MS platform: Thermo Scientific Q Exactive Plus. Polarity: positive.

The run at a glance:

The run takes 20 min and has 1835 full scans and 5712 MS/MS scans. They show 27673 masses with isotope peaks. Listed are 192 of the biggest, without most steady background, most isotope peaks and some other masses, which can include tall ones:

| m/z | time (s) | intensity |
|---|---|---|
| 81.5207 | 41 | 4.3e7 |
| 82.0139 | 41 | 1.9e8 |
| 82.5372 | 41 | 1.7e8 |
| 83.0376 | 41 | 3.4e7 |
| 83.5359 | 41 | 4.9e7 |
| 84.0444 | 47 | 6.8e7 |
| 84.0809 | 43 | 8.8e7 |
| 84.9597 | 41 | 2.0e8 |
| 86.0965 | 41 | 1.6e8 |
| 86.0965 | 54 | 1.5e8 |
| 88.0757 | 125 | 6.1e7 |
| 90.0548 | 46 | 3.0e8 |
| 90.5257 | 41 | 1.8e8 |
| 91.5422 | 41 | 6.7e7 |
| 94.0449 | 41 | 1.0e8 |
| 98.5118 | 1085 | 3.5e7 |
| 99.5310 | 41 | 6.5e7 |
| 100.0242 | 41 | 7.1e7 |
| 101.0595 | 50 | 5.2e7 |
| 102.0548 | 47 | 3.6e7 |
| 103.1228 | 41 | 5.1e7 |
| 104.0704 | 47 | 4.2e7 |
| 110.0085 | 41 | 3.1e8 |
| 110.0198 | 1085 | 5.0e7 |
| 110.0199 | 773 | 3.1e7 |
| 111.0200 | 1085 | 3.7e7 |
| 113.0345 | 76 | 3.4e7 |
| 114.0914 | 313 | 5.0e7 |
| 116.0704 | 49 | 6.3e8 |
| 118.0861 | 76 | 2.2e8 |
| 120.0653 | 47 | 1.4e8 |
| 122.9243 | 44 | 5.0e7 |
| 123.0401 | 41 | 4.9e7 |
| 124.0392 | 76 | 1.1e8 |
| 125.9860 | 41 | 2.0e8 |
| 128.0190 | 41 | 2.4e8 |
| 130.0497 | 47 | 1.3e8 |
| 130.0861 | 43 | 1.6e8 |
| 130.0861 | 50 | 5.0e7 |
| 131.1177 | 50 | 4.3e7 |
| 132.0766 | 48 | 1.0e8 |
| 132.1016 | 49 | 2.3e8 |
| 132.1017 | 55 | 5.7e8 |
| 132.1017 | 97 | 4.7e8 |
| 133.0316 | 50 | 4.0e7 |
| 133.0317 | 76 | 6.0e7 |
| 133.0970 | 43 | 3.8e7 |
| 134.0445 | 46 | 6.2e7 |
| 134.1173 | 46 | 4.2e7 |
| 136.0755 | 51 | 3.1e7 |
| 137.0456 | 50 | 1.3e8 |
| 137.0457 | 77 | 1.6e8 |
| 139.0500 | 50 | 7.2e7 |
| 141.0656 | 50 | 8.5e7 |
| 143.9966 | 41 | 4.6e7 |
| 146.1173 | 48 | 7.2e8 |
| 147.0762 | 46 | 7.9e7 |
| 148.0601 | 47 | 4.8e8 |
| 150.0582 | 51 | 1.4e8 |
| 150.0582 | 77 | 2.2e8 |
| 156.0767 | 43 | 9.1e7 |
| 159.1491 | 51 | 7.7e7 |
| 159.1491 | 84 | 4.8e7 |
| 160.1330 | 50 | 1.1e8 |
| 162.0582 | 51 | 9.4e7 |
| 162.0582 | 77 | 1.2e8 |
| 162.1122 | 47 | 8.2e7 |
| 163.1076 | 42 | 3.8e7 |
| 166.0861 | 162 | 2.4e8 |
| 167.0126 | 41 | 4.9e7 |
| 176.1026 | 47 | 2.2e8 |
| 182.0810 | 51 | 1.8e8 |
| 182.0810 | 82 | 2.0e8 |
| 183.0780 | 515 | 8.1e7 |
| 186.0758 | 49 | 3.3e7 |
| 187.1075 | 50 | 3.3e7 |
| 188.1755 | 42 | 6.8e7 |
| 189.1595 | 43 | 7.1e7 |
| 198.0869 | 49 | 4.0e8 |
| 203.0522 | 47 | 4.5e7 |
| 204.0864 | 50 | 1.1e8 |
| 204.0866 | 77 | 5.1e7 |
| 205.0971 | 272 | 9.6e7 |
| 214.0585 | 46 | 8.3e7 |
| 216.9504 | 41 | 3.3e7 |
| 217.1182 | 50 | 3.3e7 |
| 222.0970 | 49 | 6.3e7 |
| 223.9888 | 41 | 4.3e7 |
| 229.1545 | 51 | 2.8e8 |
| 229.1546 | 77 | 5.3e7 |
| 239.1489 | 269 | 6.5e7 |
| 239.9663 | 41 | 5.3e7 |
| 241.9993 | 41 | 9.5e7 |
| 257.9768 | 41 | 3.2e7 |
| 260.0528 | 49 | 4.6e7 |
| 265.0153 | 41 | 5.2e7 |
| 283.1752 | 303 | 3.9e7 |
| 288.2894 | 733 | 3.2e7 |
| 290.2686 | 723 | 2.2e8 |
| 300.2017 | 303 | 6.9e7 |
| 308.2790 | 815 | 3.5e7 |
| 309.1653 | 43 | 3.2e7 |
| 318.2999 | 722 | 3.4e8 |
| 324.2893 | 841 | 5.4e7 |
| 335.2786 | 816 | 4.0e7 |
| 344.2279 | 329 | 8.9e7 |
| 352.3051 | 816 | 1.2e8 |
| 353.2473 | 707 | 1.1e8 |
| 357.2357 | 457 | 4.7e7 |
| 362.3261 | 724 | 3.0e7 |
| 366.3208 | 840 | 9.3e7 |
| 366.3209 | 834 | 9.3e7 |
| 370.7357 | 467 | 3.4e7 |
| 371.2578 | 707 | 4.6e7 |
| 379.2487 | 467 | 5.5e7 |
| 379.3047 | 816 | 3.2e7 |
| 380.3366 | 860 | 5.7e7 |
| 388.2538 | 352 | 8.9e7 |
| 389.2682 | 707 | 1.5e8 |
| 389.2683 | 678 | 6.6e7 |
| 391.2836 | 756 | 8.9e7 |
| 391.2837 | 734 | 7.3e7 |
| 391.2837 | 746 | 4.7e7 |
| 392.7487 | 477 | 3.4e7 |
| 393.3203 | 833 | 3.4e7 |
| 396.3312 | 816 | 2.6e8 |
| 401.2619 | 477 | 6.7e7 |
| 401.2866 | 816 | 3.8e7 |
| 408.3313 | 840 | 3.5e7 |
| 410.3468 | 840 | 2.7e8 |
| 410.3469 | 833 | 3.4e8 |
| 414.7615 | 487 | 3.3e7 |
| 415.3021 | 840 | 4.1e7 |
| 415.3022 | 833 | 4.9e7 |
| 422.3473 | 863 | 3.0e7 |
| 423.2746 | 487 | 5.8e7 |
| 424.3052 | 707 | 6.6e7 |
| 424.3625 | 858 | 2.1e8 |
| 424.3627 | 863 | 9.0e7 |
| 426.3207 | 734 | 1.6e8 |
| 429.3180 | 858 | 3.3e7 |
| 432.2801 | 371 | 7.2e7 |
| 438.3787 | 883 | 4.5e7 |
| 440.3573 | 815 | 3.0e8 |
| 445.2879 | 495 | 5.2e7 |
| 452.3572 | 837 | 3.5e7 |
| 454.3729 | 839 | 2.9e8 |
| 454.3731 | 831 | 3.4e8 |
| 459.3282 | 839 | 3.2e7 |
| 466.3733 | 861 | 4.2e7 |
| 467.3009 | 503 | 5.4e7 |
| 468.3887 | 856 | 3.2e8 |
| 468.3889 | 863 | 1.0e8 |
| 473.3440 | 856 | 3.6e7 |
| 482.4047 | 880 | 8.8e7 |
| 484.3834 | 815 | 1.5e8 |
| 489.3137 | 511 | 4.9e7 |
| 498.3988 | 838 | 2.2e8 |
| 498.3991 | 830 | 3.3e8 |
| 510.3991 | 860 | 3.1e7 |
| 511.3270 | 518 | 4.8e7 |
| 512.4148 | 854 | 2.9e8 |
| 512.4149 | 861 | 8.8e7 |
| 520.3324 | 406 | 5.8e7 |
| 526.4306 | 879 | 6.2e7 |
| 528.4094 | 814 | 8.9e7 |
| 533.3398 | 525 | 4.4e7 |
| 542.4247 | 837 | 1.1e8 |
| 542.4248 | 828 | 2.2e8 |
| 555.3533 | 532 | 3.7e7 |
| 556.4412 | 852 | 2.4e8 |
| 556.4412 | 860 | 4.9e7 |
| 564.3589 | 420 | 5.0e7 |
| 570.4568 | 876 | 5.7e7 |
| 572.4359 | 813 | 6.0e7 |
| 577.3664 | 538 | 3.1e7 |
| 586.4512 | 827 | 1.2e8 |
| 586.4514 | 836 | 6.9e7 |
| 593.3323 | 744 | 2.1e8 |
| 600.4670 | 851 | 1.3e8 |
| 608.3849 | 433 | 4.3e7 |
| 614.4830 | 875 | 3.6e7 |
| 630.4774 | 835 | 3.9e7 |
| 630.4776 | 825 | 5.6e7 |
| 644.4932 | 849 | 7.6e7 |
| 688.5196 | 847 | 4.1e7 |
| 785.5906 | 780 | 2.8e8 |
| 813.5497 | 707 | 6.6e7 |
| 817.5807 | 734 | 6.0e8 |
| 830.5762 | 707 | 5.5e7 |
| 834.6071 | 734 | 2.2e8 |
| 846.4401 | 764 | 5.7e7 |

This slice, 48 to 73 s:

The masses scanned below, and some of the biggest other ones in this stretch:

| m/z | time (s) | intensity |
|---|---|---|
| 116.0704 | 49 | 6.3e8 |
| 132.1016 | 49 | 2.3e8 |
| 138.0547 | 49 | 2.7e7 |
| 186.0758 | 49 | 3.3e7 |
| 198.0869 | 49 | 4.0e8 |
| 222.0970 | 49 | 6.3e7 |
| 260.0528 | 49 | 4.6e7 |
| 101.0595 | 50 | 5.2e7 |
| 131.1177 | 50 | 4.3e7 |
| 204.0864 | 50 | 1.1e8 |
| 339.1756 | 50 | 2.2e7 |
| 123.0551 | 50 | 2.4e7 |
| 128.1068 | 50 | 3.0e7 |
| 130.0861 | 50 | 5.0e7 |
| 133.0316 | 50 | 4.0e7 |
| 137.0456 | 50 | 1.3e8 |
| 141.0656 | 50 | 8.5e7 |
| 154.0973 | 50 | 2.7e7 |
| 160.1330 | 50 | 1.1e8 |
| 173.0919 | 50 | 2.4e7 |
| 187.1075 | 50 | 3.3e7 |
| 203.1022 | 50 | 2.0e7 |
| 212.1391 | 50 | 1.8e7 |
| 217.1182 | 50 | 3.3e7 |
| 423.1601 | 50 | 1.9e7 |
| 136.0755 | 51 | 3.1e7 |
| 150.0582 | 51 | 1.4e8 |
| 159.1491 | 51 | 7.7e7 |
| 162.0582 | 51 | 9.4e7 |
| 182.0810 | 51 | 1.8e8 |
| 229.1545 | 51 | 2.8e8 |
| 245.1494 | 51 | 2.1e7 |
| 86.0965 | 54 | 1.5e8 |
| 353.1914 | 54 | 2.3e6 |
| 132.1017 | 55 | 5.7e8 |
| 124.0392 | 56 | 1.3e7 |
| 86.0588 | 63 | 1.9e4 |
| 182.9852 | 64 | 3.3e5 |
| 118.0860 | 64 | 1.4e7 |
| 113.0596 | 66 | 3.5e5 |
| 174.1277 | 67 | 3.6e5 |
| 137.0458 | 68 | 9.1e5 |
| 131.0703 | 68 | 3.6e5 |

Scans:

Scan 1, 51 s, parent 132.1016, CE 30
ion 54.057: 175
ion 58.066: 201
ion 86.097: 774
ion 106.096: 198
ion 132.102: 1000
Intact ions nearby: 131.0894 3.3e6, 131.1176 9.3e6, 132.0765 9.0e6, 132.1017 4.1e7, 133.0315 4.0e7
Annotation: The ion is C6H14NO2+. Likely class: Carboxylic acids and derivatives.
Candidates for C6H13NO2 [M+H]+, with the chance of each: tert-leucine, CC(C)(C)C(N)C(=O)O (12%); N,N-Diethylglycine, CCN(CC)CC(=O)O (3%); something else (85%)
Peaks: 58.066 C3H8N+ (C3H6O2 lost); 86.097 C5H12N+ (CH2O2 lost); 132.102 C6H14NO2+ (precursor)

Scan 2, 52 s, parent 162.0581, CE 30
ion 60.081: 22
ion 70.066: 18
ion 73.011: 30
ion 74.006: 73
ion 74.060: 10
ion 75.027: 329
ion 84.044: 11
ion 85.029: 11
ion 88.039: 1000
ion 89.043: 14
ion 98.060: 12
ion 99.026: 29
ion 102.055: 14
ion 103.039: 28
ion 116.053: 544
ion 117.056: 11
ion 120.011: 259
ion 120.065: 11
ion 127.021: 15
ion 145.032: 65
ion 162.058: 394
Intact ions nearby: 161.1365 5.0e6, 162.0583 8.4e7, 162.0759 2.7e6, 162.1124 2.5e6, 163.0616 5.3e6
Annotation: Ion C6H12NO2S+, likely [M+H]+ of C6H11NO2S; structure open. Likely class: Carboxylic acids and derivatives.
Peaks: 74.006 C2H4NS+ (C4H8O2 lost); 75.027 C3H7S+ (C3H5NO2 lost); 88.039 C3H6NO2+ (C3H6S lost); 116.053 C5H10NS+ (CH2O2 lost); 120.011 C3H6NO2S+ (C3H6 lost); 145.032 C6H9O2S+ (NH3 lost); 162.058 C6H12NO2S+ (precursor)

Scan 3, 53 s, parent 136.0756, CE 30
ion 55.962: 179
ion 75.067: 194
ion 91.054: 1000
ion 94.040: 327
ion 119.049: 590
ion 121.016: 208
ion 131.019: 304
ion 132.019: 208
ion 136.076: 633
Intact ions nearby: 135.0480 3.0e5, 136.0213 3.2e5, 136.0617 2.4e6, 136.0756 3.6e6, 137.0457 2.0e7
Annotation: The ion is C8H10NO+. A better scan would help confirm this.
Peaks: 91.054 C7H7+ (CH3NO lost); 119.049 C8H7O+ (NH3 lost); 136.076 C8H10NO+ (precursor)

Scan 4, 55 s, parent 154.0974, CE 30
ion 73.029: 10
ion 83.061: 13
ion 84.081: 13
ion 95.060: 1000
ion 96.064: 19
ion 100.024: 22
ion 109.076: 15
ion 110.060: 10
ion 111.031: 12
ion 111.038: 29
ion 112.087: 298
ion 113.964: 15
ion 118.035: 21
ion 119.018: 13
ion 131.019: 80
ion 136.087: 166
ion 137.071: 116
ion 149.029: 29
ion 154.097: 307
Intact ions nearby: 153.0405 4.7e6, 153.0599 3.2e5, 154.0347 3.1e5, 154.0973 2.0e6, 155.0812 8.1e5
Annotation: [M+H]+, C7H11N3O, CC(=O)NCCc1c[nH]cn1, N-Acetylhistamine [level 2].
Peaks: 83.061 C4H7N2+ (piece *Cc1c[nH]cn1); 95.060 C5H7N2+ (piece *CCc1c[nH]cn1); 109.076 C6H9N2+ (CH3NO lost); 112.087 C5H10N3+ (C2H2O lost); 136.087 C7H10N3+ (H2O lost); 137.071 C7H9N2O+ (NH3 lost); 154.097 C7H12N3O+ (precursor)

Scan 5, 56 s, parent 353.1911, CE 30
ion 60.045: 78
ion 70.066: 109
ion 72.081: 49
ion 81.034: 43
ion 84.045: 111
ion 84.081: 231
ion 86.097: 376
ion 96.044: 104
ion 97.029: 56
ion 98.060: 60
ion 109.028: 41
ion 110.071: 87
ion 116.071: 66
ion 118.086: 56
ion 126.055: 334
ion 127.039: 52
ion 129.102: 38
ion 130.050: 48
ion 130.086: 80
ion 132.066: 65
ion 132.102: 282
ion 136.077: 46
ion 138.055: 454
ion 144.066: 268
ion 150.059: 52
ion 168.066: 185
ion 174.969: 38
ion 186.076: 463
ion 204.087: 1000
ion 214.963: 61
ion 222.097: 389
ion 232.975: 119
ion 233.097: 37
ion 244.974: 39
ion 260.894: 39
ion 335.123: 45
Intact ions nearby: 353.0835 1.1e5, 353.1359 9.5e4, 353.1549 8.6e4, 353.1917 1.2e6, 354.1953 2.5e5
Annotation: Small ions: 168.066 C8H10NO3+, 144.066 C6H10NO3+, 138.055 C7H8NO2+, 132.102 C6H14NO2+, 132.066 C5H10NO3+, 130.086 C6H12NO2+, 127.039 C6H7O3+, 126.055 C6H8NO2+, 118.086 C5H12NO2+, 116.071 C5H10NO2+, 110.071 C5H8N3+, 98.060 C5H8NO+, 97.029 C5H5O2+, 96.044 C5H6NO+, 86.097 C5H12N+, 84.081 C5H10N+, 84.045 C4H6NO+, 70.066 C4H8N+, 60.045 C2H6NO+.

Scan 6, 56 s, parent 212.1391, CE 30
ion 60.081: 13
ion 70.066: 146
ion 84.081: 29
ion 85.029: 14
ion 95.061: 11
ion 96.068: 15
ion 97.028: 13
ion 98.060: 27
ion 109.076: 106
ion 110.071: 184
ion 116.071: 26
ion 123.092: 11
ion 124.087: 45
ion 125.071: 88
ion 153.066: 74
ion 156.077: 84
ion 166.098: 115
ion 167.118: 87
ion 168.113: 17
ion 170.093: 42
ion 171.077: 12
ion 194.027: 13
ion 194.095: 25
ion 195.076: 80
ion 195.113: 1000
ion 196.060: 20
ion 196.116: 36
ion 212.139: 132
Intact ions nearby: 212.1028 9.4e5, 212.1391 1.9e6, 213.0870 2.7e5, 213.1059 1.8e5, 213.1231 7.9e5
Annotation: The ion is C10H18N3O2+. Likely class: Carboxylic acids and derivatives.
Peaks: 70.066 C4H8N+; 109.076 C6H9N2+; 110.071 C5H8N3+; 124.087 C6H10N3+ (C4H8O2 lost); 125.071 C6H9N2O+ (C4H9NO lost); 153.066 C7H9N2O2+ (C3H9N lost); 156.077 C6H10N3O2+ (C4H8 lost); 166.098 C8H12N3O+ (C2H6O lost); 167.118 C9H15N2O+ (CH3NO lost); 170.093 C7H12N3O2+ (C3H6 lost); 195.113 C10H15N2O2+ (NH3 lost); 212.139 C10H18N3O2+ (precursor)

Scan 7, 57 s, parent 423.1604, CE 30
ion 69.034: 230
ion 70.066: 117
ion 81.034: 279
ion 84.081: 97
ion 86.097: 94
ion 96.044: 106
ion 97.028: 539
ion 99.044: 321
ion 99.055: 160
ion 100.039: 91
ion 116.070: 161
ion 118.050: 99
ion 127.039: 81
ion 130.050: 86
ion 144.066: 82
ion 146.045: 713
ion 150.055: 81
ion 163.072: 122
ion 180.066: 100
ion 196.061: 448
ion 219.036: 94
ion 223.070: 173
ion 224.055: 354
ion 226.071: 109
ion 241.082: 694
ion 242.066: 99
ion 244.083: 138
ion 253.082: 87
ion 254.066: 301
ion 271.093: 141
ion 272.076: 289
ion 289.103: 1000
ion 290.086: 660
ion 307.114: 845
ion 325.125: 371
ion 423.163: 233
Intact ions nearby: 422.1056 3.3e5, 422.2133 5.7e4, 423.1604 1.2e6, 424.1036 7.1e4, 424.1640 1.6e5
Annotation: Ion C16H27N2O11+, likely [M+H]+ of C16H26N2O11; structure open.
Peaks: 69.034 C4H5O+; 70.066 C4H8N+; 81.034 C5H5O+; 84.081 C5H10N+; 86.097 C5H12N+; 96.044 C5H6NO+; 97.028 C5H5O2+; 99.044 C5H7O2+; 99.055 C4H7N2O+; 100.039 C4H6NO2+; 116.070 C5H10NO2+; 118.050 C4H8NO3+; 127.039 C6H7O3+; 130.050 C5H8NO3+; 144.066 C6H10NO3+; 146.045 C5H8NO4+; 150.055 C8H8NO2+; 163.072 C5H11N2O4+; 180.066 C9H10NO3+; 196.061 C9H10NO4+; 224.055 C10H10NO5+; 226.071 C10H12NO5+; 241.082 C10H13N2O5+; 242.066 C10H12NO6+; 271.093 C11H15N2O6+; 272.076 C11H14NO7+; 289.103 C11H17N2O7+; 290.086 C11H16NO8+; 307.114 C11H19N2O8+; 325.125 C11H21N2O9+ (C5H6O2 lost); 423.163 C16H27N2O11+ (precursor)

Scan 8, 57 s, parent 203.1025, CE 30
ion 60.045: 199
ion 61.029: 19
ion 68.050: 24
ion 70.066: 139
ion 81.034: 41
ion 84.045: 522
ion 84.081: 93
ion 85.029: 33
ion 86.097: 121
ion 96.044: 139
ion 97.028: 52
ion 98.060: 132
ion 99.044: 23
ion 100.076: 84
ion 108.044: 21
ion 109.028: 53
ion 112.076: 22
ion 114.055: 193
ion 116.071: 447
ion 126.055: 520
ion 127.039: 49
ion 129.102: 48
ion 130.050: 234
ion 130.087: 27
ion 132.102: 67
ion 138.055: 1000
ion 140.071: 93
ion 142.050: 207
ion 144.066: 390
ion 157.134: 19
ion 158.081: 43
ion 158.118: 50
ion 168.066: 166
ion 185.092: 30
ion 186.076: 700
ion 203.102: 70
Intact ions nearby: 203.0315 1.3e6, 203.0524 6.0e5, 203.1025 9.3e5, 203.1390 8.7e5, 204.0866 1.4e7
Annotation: The ion is C8H15N2O4+.
Peaks: 60.045 C2H6NO+; 70.066 C4H8N+; 81.034 C5H5O+; 84.045 C4H6NO+; 84.081 C5H10N+; 86.097 C5H12N+; 96.044 C5H6NO+; 97.028 C5H5O2+; 98.060 C5H8NO+; 100.076 C5H10NO+; 109.028 C6H5O2+; 114.055 C5H8NO2+ (C3H7NO2 lost); 116.071 C5H10NO2+ (C3H5NO2 lost); 126.055 C6H8NO2+ (C2H7NO2 lost); 127.039 C6H7O3+ (C2H8N2O lost); 129.102 C6H13N2O+ (C2H2O3 lost); 130.050 C5H8NO3+ (C3H7NO lost); 132.102 C6H14NO2+ (C2HNO2 lost); 138.055 C7H8NO2+; 140.071 C7H10NO2+ (CH5NO2 lost); 142.050 C6H8NO3+ (C2H7NO lost); 144.066 C6H10NO3+ (C2H5NO lost); 158.081 C7H12NO3+ (CH3NO lost); 168.066 C8H10NO3+ (H2O + NH3 lost); 186.076 C8H12NO4+ (NH3 lost); 203.102 C8H15N2O4+ (precursor)

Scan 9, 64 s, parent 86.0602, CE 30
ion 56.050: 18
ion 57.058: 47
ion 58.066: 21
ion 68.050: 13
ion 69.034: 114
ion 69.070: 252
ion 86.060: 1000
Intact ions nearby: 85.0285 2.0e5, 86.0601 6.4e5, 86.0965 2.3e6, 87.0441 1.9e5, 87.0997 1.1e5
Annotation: Ion C4H8NO+, likely [M+H]+ of C4H7NO; structure open. The spectrum may be mixed.

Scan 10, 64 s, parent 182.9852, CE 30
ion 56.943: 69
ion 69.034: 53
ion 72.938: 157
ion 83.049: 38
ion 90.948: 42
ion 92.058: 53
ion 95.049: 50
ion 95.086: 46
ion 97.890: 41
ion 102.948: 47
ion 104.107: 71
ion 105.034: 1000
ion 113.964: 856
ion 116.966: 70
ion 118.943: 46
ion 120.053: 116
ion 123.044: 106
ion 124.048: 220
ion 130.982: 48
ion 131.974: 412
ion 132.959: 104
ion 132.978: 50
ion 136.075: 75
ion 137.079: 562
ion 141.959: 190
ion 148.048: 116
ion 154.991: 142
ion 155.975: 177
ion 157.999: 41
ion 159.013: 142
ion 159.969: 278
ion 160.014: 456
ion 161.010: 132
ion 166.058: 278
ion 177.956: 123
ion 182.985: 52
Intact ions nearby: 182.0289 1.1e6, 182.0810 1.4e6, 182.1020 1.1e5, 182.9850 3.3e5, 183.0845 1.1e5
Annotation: Not annotated. The spectrum may be mixed.

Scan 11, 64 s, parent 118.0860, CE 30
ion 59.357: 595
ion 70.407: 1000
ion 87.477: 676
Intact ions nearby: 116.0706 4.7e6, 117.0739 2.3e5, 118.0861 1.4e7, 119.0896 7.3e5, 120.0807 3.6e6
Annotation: Best ion formula, uncertain: C5H12NO2+. A better scan would help confirm this. Much of the strong signal is not assigned to this ion.

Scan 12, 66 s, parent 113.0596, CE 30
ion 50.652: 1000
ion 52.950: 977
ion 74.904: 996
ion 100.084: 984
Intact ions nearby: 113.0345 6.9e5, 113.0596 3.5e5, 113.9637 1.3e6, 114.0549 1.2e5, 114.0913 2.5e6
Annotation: Best ion formula, uncertain: C6H9O2+. Much of the strong signal is not assigned to this ion. The spectrum may be mixed.

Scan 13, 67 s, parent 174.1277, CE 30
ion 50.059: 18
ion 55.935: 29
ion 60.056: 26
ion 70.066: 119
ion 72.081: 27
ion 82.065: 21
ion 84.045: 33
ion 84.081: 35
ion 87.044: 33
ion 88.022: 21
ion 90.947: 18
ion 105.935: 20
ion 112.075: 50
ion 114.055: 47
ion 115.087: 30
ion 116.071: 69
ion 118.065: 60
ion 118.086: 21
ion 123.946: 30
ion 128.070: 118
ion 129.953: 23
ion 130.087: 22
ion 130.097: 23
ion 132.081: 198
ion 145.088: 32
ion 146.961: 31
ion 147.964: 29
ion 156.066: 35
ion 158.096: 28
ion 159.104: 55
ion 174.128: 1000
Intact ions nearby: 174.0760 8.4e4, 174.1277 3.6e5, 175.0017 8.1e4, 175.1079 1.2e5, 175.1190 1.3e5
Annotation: The ion is C12H16N+.

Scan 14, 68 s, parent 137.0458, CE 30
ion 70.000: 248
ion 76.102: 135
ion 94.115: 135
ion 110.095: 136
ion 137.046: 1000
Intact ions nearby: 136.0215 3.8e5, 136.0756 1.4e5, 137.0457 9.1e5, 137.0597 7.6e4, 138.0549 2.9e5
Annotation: Best ion formula, uncertain: C5H5N4O+.

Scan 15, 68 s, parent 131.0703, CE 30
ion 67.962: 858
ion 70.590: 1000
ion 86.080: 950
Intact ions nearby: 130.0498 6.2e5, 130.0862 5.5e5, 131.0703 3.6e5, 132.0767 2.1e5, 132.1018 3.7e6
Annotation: Best ion formula, uncertain: C6H11O3+. A better scan would help confirm this. Much of the strong signal is not assigned to this ion. The spectrum may be mixed.

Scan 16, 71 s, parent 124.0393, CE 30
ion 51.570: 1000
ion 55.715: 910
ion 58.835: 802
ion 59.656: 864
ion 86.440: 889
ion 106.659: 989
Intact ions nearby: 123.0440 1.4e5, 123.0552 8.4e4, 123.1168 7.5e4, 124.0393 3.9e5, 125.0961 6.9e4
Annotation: Best ion formula, uncertain: C6H6NO2+. A better scan would help confirm this. Much of the strong signal is not assigned to this ion.

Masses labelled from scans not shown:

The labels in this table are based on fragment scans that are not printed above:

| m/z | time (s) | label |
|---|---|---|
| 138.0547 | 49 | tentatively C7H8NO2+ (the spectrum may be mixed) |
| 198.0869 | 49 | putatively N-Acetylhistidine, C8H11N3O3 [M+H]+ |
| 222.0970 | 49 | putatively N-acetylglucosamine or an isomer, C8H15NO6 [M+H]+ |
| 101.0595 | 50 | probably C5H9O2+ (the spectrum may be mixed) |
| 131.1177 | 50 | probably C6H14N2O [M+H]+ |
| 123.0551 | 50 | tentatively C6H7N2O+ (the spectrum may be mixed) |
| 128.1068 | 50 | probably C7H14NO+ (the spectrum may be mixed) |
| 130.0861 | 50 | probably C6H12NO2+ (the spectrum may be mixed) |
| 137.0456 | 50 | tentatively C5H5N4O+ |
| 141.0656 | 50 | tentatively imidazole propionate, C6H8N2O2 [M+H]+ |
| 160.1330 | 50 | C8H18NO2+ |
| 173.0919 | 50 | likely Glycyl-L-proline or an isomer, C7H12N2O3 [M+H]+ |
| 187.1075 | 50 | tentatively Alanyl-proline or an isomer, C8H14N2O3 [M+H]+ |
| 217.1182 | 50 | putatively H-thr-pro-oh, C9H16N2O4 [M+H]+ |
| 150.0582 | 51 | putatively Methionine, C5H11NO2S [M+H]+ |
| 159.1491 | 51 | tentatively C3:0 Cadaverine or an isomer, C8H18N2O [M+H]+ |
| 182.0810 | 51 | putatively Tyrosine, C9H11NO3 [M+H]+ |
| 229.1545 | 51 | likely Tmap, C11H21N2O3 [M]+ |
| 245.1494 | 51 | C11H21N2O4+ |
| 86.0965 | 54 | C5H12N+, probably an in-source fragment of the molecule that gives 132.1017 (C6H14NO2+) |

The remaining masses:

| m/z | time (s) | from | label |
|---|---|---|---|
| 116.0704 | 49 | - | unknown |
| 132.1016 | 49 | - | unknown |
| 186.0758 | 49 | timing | probably [M+H-2H2O]+ of the molecule that gives 222.0970 (putatively N-acetylglucosamine or an isomer) |
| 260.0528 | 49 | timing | probably [M+K]+ of the molecule that gives 222.0970 (putatively N-acetylglucosamine or an isomer) |
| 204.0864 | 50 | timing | probably [M+H-H2O]+ of the molecule that gives 222.0970 (putatively N-acetylglucosamine or an isomer) |
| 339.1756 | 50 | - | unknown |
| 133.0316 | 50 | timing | probably [M+H-NH3]+ of the molecule that gives 150.0582 (putatively Methionine) |
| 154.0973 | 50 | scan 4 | putatively N-Acetylhistamine, C7H11N3O [M+H]+ |
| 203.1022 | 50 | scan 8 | C8H15N2O4+ |
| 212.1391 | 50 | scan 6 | C10H18N3O2+ |
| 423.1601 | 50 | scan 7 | probably C16H26N2O11 [M+H]+ |
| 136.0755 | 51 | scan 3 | probably C8H10NO+ |
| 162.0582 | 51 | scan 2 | probably C6H11NO2S [M+H]+ |
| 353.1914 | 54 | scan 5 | unknown |
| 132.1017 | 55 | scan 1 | C6H14NO2+ |
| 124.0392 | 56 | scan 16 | tentatively C6H6NO2+ (the spectrum may be mixed) |
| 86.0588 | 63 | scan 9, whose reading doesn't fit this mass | unknown |
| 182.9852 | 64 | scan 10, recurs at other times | unknown (perhaps background, or a peak's tail) |
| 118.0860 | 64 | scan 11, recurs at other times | tentatively C5H12NO2+ (the spectrum may be mixed) (perhaps background, or a peak's tail) |
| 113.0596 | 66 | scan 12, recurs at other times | tentatively C6H9O2+ (the spectrum may be mixed) (perhaps background, or a peak's tail) |
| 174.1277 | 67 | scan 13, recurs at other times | probably C12H16N+ (perhaps background, or a peak's tail) |
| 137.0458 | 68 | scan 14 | tentatively C5H5N4O+ |
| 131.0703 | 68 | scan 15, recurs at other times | tentatively C6H11O3+ (the spectrum may be mixed) (perhaps background, or a peak's tail) |

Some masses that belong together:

- At 49 s, 4 masses probably come from one molecule, putatively N-acetylglucosamine or an isomer (C8H15NO6): 222.0970 [M+H]+, 260.0528 [M+K]+, 204.0864 [M+H-H2O]+ and 186.0758 [M+H-2H2O]+.
- At 51 s, 2 masses probably come from one molecule, putatively Methionine (C5H11NO2S): 150.0582 [M+H]+ and 133.0316 [M+H-NH3]+.